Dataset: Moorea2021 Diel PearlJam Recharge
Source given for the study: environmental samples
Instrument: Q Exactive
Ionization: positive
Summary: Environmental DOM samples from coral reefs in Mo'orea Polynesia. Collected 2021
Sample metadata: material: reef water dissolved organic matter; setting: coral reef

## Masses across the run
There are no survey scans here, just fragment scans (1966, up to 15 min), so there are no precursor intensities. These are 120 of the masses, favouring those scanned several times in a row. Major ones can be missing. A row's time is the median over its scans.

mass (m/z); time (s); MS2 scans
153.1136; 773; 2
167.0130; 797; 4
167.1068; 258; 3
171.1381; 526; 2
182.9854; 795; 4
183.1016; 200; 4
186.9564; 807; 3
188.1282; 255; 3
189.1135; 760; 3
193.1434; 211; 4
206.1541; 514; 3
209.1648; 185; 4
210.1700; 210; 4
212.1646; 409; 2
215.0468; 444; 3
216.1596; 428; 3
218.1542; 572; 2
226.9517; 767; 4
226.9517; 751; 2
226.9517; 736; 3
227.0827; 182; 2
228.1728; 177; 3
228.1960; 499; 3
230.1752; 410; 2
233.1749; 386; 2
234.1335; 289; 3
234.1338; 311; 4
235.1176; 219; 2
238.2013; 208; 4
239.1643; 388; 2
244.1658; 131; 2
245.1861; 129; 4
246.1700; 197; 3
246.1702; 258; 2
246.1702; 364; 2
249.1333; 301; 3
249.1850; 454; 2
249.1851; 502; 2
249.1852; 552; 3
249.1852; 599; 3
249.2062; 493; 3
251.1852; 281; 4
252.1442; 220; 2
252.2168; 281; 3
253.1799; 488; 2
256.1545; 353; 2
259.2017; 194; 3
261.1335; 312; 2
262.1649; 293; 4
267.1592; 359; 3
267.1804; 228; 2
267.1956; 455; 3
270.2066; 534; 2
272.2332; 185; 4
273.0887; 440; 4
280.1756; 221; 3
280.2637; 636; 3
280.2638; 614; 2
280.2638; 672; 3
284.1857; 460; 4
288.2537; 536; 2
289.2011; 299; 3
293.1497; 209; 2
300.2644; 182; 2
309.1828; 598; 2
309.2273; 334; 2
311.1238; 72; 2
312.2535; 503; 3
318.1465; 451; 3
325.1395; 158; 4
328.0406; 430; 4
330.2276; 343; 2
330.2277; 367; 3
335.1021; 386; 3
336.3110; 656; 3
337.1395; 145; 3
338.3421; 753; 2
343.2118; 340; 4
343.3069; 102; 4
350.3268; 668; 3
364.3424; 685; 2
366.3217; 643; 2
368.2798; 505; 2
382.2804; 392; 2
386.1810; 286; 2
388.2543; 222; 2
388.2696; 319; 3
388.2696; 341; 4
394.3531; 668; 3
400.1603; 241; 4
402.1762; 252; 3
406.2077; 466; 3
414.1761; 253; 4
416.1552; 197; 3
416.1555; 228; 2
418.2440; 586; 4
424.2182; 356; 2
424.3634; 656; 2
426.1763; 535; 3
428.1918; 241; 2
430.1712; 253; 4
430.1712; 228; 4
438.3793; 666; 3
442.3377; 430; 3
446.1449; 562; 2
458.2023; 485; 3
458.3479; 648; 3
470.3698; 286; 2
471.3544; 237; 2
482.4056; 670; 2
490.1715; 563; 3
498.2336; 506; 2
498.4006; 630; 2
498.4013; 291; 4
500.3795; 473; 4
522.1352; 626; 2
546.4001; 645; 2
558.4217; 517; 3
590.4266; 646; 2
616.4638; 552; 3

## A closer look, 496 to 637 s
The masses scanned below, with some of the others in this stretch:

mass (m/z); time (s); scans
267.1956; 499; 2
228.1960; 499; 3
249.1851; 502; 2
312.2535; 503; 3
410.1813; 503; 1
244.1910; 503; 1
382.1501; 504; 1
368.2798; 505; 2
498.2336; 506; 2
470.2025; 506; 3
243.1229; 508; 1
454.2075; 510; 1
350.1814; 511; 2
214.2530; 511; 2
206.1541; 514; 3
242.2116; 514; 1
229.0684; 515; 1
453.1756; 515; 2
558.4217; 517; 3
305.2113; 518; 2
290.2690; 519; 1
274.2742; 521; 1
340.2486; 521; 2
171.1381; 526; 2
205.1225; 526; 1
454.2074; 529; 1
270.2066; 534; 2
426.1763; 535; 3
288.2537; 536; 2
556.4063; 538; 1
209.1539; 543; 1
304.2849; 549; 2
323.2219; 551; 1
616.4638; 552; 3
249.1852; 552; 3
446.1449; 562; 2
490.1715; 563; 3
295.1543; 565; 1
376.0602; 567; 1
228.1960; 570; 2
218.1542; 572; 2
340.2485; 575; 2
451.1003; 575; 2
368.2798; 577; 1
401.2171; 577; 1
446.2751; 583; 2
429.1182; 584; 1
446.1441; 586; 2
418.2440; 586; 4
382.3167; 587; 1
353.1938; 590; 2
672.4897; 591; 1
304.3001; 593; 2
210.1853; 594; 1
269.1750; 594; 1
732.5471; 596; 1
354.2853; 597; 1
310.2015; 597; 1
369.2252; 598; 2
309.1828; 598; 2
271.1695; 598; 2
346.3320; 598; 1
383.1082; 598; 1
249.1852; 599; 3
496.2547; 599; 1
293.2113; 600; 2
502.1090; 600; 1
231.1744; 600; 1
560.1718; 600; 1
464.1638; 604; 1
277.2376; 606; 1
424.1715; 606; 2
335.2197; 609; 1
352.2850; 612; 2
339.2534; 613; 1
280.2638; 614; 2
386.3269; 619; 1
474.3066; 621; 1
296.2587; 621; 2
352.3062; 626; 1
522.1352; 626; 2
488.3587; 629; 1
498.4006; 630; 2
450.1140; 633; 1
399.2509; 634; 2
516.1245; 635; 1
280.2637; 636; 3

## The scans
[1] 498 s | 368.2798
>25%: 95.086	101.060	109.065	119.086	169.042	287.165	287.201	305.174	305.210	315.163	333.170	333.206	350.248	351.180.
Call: Ion formula probably C21H38NO4+.

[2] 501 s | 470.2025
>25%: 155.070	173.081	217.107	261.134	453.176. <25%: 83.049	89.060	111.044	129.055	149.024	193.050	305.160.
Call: Likely formula C22H28O10 ([M+NH4]+, ion C22H32NO10+). Estimated probability 0.93. Class: Carboxylic acids and derivatives.
Ranked candidates for C22H28O10 [M+NH4]+: O=C1CCCCC(=O)OCCOCCOC(=O)c2ccccc2C(=O)OCCOCCO1 43% | O=C1CCCCC(=O)OCCOCCOC(=O)c2cccc(c2)C(=O)OCCOCCO1 5% | O=C1CCCCC(=O)OCCOC(=O)c2ccccc2C(=O)OCCOCCOCCO1 (in silico) 4% | something else 48%
Peaks: 83.049 C5H7O+ | 89.060 C4H9O2+ | 111.044 C6H7O2+ | 129.055 C6H9O3+ | 149.024 C8H5O3+ | 155.070 C8H11O3+ | 173.081 C8H13O4+ | 193.050 C10H9O4+ | 217.107 C10H17O5+ | 261.134 C12H21O6+ | 305.160 C14H25O7+ loss of C8H7NO3 | 453.176 C22H29O10+ loss of NH3

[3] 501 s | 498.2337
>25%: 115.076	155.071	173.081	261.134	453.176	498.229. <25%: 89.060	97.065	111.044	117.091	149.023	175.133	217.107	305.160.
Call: Ion formula probably C24H36NO10+. This scan alone may not settle the call. Estimated probability 0.74.
Peaks: 89.060 C4H9O2+ | 97.065 C6H9O+ | 111.044 C6H7O2+ | 115.076 C6H11O2+ | 117.091 C6H13O2+ | 149.023 C8H5O3+ | 155.071 C8H11O3+ | 173.081 C8H13O4+ | 175.133 C9H19O3+ | 217.107 C10H17O5+ | 261.134 C12H21O6+ | 305.160 C14H25O7+ loss of C10H11NO3 | 453.176 C22H29O10+ loss of C2H7N | 498.229 C24H36NO10+ (precursor)

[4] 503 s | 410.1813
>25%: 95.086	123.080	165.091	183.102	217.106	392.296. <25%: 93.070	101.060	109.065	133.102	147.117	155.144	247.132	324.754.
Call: Ion formula probably C20H28NO8+. Estimated probability 0.56.
Peaks: 93.070 C7H9+ | 95.086 C7H11+ | 101.060 C5H9O2+ | 109.065 C7H9O+ | 123.080 C8H11O+ | 133.102 C10H13+ | 147.117 C11H15+ | 155.144 C10H19O+ | 165.091 C10H13O2+ | 183.102 C10H15O3+

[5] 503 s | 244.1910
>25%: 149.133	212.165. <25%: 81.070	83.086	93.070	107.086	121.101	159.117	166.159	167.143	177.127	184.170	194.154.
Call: Likely formula C13H25NO3 ([M+H]+, ion C13H26NO3+). Estimated probability 1.00. Class: Fatty Acyls.
Peaks: 81.070 C6H9+ loss of C7H17NO3 | 83.086 C6H11+ loss of C7H15NO3 | 93.070 C7H9+ | 107.086 C8H11+ | 121.101 C9H13+ | 149.133 C11H17+ | 159.117 C12H15+ | 166.159 C11H20N+ loss of C2H6O3 | 167.143 C11H19O+ loss of C2H7NO2 | 177.127 C12H17O+ | 184.170 C11H22NO+ loss of C2H4O2 | 194.154 C12H20NO+ | 212.165 C12H22NO2+ loss of CH4O

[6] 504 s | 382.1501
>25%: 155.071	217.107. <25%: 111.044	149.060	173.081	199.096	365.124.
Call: Likely formula C18H20O8 ([M+NH4]+, ion C18H24NO8+). Estimated probability 0.86. Class: Carboxylic acids and derivatives.
Ranked candidates for C18H20O8 [M+NH4]+: O=C1CCCCC(=O)OCCOC(=O)c2cccc(c2)C(=O)OCCO1 11% | O=C1CCCCC(=O)OCCOC(=O)c2ccccc2C(=O)OCCO1 (in silico) 8% | something else 81%
Peaks: 111.044 C6H7O2+ | 149.060 C9H9O2+ | 155.071 C8H11O3+ | 173.081 C8H13O4+ | 217.107 C10H17O5+ loss of C8H7NO3 | 365.124 C18H21O8+ loss of NH3

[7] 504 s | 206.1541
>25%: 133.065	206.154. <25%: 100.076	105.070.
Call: Likely formula C13H19NO ([M+H]+, ion C13H20NO+). Estimated probability 0.98. Class: Benzene and substituted derivatives.
Peaks: 100.076 C5H10NO+ loss of C8H10 | 105.070 C8H9+ loss of C5H11NO | 133.065 C9H9O+ loss of C4H11N | 206.154 C13H20NO+ (precursor)

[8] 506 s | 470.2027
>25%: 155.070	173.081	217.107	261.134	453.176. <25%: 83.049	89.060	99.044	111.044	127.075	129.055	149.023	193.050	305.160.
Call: Likely formula C22H28O10 ([M+NH4]+, ion C22H32NO10+). Estimated probability 0.93. Class: Carboxylic acids and derivatives.
Ranked candidates for C22H28O10 [M+NH4]+: O=C1CCCCC(=O)OCCOCCOC(=O)c2ccccc2C(=O)OCCOCCO1 43% | O=C1CCCCC(=O)OCCOCCOC(=O)c2cccc(c2)C(=O)OCCOCCO1 5% | O=C1CCCCC(=O)OCCOC(=O)c2ccccc2C(=O)OCCOCCOCCO1 (in silico) 4% | something else 48%
Peaks: 83.049 C5H7O+ | 89.060 C4H9O2+ | 99.044 C5H7O2+ | 111.044 C6H7O2+ | 127.075 C7H11O2+ | 129.055 C6H9O3+ | 149.023 C8H5O3+ | 155.070 C8H11O3+ | 173.081 C8H13O4+ | 193.050 C10H9O4+ | 217.107 C10H17O5+ | 261.134 C12H21O6+ | 305.160 C14H25O7+ loss of C8H7NO3 | 453.176 C22H29O10+ loss of NH3

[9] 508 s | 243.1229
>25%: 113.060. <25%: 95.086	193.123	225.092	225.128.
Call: The ion is C12H19O5+. This ion alone may not settle the call. Estimated probability 0.94.
Peaks: 95.086 C7H11+ loss of C5H8O5 | 113.060 C6H9O2+ loss of C6H10O3

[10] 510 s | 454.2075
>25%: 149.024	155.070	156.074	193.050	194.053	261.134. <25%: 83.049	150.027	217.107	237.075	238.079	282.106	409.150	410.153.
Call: Ion formula probably C22H32NO9+. This ion alone may not settle the call. Estimated probability 0.54.
Peaks: 83.049 C5H7O+ | 149.024 C8H5O3+ | 155.070 C8H11O3+ | 193.050 C10H9O4+ | 217.107 C10H17O5+ | 237.075 C12H13O5+ | 261.134 C12H21O6+ loss of C10H11NO3 | 409.150 C20H25O9+ loss of C2H7N

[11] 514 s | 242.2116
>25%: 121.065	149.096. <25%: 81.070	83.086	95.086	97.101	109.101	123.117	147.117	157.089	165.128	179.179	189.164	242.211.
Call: The ion is C14H28NO2+.

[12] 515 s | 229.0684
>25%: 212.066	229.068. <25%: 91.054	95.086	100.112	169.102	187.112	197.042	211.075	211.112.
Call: Likely formula C14H12OS ([M+H]+, ion C14H13OS+). Estimated probability 0.74.
Ranked candidates for C14H12OS [M+H]+: 2,8-dimethyldibenzothiophene 5-oxide, Cc1ccc2c(c1)-c1cc(C)ccc1S2=O 16% | 2-methyl-9H-thioxanthene 10-oxide, Cc1ccc2c(c1)Cc1ccccc1S2=O 5% | 2-methylsulfinyl-9H-fluorene, CS(=O)c1ccc2c(c1)Cc1ccccc1-2 3% | 3,7-dimethyldibenzothiophene 5-oxide, Cc1ccc2c(c1)S(=O)c1cc(C)ccc1-2 3% | something else 73%
Peaks: 91.054 C7H7+ loss of C7H6OS | 169.102 C13H13+ loss of COS | 197.042 C13H9S+ loss of CH4O | 212.066 C14H12S+• | 229.068 C14H13OS+ (precursor)

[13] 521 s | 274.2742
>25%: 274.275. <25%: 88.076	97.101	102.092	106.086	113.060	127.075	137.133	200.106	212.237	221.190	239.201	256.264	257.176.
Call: The ion is C16H36NO2+. Estimated probability 1.00.
Peaks: 97.101 C7H13+ | 137.133 C10H17+ | 212.237 C14H30N+ loss of C2H6O2 | 256.264 C16H34NO+ loss of H2O | 274.275 C16H36NO2+ (precursor)

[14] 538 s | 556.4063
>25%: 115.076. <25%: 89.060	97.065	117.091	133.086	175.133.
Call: Likely formula C27H54O10 ([M+NH4]+, ion C27H58NO10+). Estimated probability 0.95.
Peaks: 89.060 C4H9O2+ | 97.065 C6H9O+ | 115.076 C6H11O2+ | 117.091 C6H13O2+ | 133.086 C6H13O3+ | 175.133 C9H19O3+

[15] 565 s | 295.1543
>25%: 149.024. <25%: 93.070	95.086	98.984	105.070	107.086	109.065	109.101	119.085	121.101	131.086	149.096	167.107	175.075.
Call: Likely formula C16H22O5 ([M+H]+, ion C16H23O5+). Estimated probability 0.86.
Peaks: 93.070 C7H9+ | 95.086 C7H11+ | 105.070 C8H9+ loss of C8H14O5 | 107.086 C8H11+ loss of C8H12O5 | 109.065 C7H9O+ loss of C9H14O4 | 109.101 C8H13+ loss of C8H10O5 | 119.085 C9H11+ loss of C7H12O5 | 121.101 C9H13+ loss of C7H10O5 | 131.086 C10H11+ loss of C6H12O5 | 149.024 C8H5O3+ loss of C8H18O2 | 149.096 C10H13O+ loss of C6H10O4 | 167.107 C10H15O2+ loss of C6H8O3 | 175.075 C11H11O2+ loss of C5H12O3

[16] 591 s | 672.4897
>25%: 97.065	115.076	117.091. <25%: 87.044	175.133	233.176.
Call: Likely formula C33H66O12 ([M+NH4]+, ion C33H70NO12+). Estimated probability 0.85.
Ranked candidates for C33H66O12 [M+NH4]+: CC(O)COC(C)COC(C)COC(C)COC(C)COC(C)COC(C)COC(C)COC(C)COC(C)COCC1CO1 (in silico) 13% | something else 87%
Peaks: 87.044 C4H7O2+ | 97.065 C6H9O+ | 115.076 C6H11O2+ | 117.091 C6H13O2+ | 175.133 C9H19O3+ | 233.176 C12H25O4+

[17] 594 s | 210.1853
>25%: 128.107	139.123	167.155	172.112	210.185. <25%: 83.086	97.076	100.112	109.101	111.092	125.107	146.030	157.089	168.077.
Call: The ion is C13H24NO+. This scan alone may not settle the call.

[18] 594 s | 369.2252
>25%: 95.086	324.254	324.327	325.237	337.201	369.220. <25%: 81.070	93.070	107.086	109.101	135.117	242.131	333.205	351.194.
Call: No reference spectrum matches. No formula scored well. Neutral losses: 2 H2O to 333.205, CO2 to 325.237. By mass alone: 135.117 C10H15+, 109.101 C8H13+, 107.086 C8H11+, 95.086 C7H11+, 93.070 C7H9+, 81.070 C6H9+.

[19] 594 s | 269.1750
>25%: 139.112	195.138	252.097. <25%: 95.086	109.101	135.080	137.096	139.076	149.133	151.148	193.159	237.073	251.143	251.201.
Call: Likely formula C15H24O4 ([M+H]+, ion C15H25O4+). Estimated probability 0.86.
Peaks: 95.086 C7H11+ loss of C8H14O4 | 109.101 C8H13+ loss of C7H12O4 | 135.080 C9H11O+ loss of C6H14O3 | 137.096 C9H13O+ loss of C6H12O3 | 139.076 C8H11O2+ loss of C7H14O2 | 139.112 C9H15O+ loss of C6H10O3 | 149.133 C11H17+ loss of C4H8O4 | 151.148 C11H19+ loss of C4H6O4 | 193.159 C13H21O+ loss of C2H4O3 | 195.138 C12H19O2+ loss of C3H6O2

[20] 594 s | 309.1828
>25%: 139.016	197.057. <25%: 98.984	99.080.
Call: Ion formula probably C14H30O5P+. Estimated probability 0.59.
Peaks: 98.984 H4O4P+ | 99.080 C6H11O+ | 139.016 C3H8O4P+ loss of C11H22O | 197.057 C6H14O5P+ loss of C8H16

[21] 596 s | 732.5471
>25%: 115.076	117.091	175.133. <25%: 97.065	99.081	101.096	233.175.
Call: Likely PPG (12), CC(O)COC(C)COC(C)COC(C)COC(C)COC(C)COC(C)COC(C)COC(C)COC(C)COC(C)COC(C)CO (C36H74O13, [M+NH4]+). Estimated probability 0.89.
Ranked candidates for C36H74O13 [M+NH4]+: PPG (12), CC(O)COC(C)COC(C)COC(C)COC(C)COC(C)COC(C)COC(C)COC(C)COC(C)COC(C)COC(C)CO 89% | something else 11%
Peaks: 97.065 C6H9O+ | 99.081 C6H11O+ | 101.096 C6H13O+ | 115.076 C6H11O2+ | 117.091 C6H13O2+ | 175.133 C9H19O3+ | 233.175 C12H25O4+

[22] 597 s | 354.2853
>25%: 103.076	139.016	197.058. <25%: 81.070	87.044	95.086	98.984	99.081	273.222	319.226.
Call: Ion formula probably C17H40NO6+. This scan alone may not settle the call. Some main peaks are unassigned, so the spectrum may be mixed.

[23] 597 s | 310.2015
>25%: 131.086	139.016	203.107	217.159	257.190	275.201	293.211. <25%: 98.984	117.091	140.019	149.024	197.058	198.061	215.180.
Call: Likely formula C17H24O4 ([M+NH4]+, ion C17H28NO4+). Some main peaks are unassigned, so the spectrum may be mixed.

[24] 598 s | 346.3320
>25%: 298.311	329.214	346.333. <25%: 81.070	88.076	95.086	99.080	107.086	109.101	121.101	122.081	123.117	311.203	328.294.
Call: Ion formula probably C20H44NO3+. Estimated probability 0.88.
Peaks: 81.070 C6H9+ | 88.076 C4H10NO+ | 95.086 C7H11+ | 99.080 C6H11O+ | 107.086 C8H11+ | 109.101 C8H13+ | 121.101 C9H13+ | 122.081 C4H12NO3+ | 123.117 C9H15+ | 298.311 C19H40NO+ loss of CH4O2 | 346.333 C20H44NO3+ (precursor)

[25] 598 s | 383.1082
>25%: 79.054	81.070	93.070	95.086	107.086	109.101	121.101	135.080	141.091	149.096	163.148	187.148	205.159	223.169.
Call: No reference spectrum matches. Formula candidates: C18H24O5PS+, score 0.76. Top candidate: [M+H]+ of C18H23O5PS. Assuming C18H24O5PS+: assigned ions: 205.159 C14H21O+, 187.148 C14H19+, 163.148 C12H19+, 149.096 C10H13O+, 141.091 C8H13O2+, 135.080 C9H11O+, 121.101 C9H13+, 109.101 C8H13+, 107.086 C8H11+, 95.086 C7H11+, 93.070 C7H9+, 81.070 C6H9+, 79.054 C6H7+.

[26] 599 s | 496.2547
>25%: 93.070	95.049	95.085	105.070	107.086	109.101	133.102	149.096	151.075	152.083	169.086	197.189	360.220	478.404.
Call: Ion formula probably C25H38NO9+. Estimated probability 0.57.
Peaks: 93.070 C7H9+ | 95.049 C6H7O+ | 95.085 C7H11+ | 105.070 C8H9+ | 107.086 C8H11+ | 109.101 C8H13+ | 133.102 C10H13+ | 149.096 C10H13O+ | 151.075 C9H11O2+ | 152.083 C9H12O2+• | 169.086 C9H13O3+ | 197.189 C13H25O+

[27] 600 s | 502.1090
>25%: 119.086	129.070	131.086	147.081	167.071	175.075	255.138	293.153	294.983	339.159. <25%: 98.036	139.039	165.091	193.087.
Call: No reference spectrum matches. Formula candidates: C18H26NNaO12P+, score 0.10. By mass alone: 167.071 C9H11O3+, 165.091 C10H13O2+, 139.039 C7H7O3+, 131.086 C10H11+, 129.070 C10H9+, 119.086 C9H11+.

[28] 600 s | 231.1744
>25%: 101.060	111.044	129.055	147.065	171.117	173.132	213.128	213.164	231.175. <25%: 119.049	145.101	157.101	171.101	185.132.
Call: Ion formula probably C16H23O+.

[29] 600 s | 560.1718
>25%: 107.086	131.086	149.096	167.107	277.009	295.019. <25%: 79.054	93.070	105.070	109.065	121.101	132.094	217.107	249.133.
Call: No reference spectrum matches. Formula candidates: C18H36NNaO15P+, score 0.17; C22H30N3O14+, score 0.10. By mass alone: 167.107 C10H15O2+, 149.096 C10H13O+, 131.086 C10H11+, 121.101 C9H13+, 109.065 C7H9O+, 107.086 C8H11+, 105.070 C8H9+, 93.070 C7H9+, 79.054 C6H7+.

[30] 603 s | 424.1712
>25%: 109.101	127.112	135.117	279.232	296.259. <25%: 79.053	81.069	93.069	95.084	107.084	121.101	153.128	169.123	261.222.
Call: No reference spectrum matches. No formula scored well. By mass alone: 169.123 C10H17O2+, 153.128 C10H17O+, 135.117 C10H15+, 127.112 C8H15O+, 121.101 C9H13+, 109.101 C8H13+.

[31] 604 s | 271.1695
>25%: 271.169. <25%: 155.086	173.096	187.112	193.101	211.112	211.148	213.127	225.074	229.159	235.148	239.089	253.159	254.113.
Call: The ion is C18H23O2+.

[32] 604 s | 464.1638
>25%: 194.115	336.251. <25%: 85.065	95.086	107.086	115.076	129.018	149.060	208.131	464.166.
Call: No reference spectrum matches. No formula scored well. By mass alone: 115.076 C6H11O2+, 95.086 C7H11+, 85.065 C5H9O+.

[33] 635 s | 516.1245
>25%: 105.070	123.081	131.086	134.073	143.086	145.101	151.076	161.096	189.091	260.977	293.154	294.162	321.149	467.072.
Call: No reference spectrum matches. Formula candidates: C19H28NNaO12P+, score 0.09. By mass alone: 151.076 C9H11O2+, 145.101 C11H13+, 143.086 C11H11+, 131.086 C10H11+, 123.081 C8H11O+, 105.070 C8H9+.

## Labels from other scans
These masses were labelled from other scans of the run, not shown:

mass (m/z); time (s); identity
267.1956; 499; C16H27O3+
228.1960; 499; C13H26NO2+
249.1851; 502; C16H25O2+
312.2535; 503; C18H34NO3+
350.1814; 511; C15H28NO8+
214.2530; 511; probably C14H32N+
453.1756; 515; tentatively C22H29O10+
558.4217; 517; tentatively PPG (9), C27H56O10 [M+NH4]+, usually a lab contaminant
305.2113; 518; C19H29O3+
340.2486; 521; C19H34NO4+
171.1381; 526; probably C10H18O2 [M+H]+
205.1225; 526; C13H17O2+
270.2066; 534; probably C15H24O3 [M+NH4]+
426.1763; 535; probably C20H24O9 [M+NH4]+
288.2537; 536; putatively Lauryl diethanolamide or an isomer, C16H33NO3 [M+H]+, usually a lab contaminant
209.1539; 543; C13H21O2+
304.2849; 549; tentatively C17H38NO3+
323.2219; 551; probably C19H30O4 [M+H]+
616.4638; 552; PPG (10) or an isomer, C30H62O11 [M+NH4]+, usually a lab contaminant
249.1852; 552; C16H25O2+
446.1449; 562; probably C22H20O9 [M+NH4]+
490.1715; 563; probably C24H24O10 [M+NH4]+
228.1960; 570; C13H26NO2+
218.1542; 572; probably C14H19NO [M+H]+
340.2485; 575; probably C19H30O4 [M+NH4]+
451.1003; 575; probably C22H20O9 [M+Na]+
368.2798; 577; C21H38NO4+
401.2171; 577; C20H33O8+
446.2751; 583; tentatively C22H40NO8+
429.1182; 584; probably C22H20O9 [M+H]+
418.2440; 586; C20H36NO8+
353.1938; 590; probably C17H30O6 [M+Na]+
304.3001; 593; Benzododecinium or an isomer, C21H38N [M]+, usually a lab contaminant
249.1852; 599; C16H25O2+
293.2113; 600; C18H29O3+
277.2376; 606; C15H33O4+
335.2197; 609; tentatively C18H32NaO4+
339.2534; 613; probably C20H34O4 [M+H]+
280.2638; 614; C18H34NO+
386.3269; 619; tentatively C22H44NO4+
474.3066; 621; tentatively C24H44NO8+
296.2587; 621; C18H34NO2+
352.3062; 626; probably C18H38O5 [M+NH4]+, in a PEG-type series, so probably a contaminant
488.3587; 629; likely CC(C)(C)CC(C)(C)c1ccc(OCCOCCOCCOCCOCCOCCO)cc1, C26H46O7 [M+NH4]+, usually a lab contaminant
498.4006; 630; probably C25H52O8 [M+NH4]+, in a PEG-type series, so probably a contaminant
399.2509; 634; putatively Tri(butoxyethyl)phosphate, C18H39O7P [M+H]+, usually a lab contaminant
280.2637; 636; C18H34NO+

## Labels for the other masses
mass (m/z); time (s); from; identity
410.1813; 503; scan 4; tentatively C20H28NO8+
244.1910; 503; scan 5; probably C13H25NO3 [M+H]+
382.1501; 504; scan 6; probably C18H20O8 [M+NH4]+
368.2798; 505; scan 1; tentatively C21H38NO4+
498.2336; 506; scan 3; tentatively C24H36NO10+
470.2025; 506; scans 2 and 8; probably C22H28O10 [M+NH4]+
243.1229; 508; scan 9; probably C12H19O5+
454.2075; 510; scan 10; tentatively C22H32NO9+
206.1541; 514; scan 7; probably C13H19NO [M+H]+
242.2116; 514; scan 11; probably C14H28NO2+
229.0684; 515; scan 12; probably C14H12OS [M+H]+
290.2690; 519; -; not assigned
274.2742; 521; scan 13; C16H36NO2+
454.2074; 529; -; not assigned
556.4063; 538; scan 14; probably C27H54O10 [M+NH4]+
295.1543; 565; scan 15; probably C16H22O5 [M+H]+
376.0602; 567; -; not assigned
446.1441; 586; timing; probably [M+NH4]+ of the molecule that gives 429.1182 (C22H20O9)
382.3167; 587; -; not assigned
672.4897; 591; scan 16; probably C33H66O12 [M+NH4]+
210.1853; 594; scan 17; probably C13H24NO+
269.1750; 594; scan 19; probably C15H24O4 [M+H]+
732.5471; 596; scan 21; likely PPG (12), C36H74O13 [M+NH4]+, usually a lab contaminant
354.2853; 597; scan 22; tentatively C17H40NO6+ (the spectrum may be mixed)
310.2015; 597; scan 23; probably C17H24O4 [M+NH4]+ (the spectrum may be mixed)
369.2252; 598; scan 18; not assigned
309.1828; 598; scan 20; tentatively C14H30O5P+
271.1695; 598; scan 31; probably C18H23O2+
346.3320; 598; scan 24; tentatively C20H44NO3+
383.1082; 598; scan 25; not assigned
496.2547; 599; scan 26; tentatively C25H38NO9+
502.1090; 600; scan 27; not assigned
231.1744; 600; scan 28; tentatively C16H23O+
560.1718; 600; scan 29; not assigned
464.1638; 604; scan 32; not assigned
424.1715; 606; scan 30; not assigned
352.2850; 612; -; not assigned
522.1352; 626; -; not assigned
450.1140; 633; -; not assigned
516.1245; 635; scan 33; not assigned

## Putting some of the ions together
- At 584 s, 2 masses probably come from one molecule, C22H20O9: 429.1182 [M+H]+ and 446.1441 [M+NH4]+.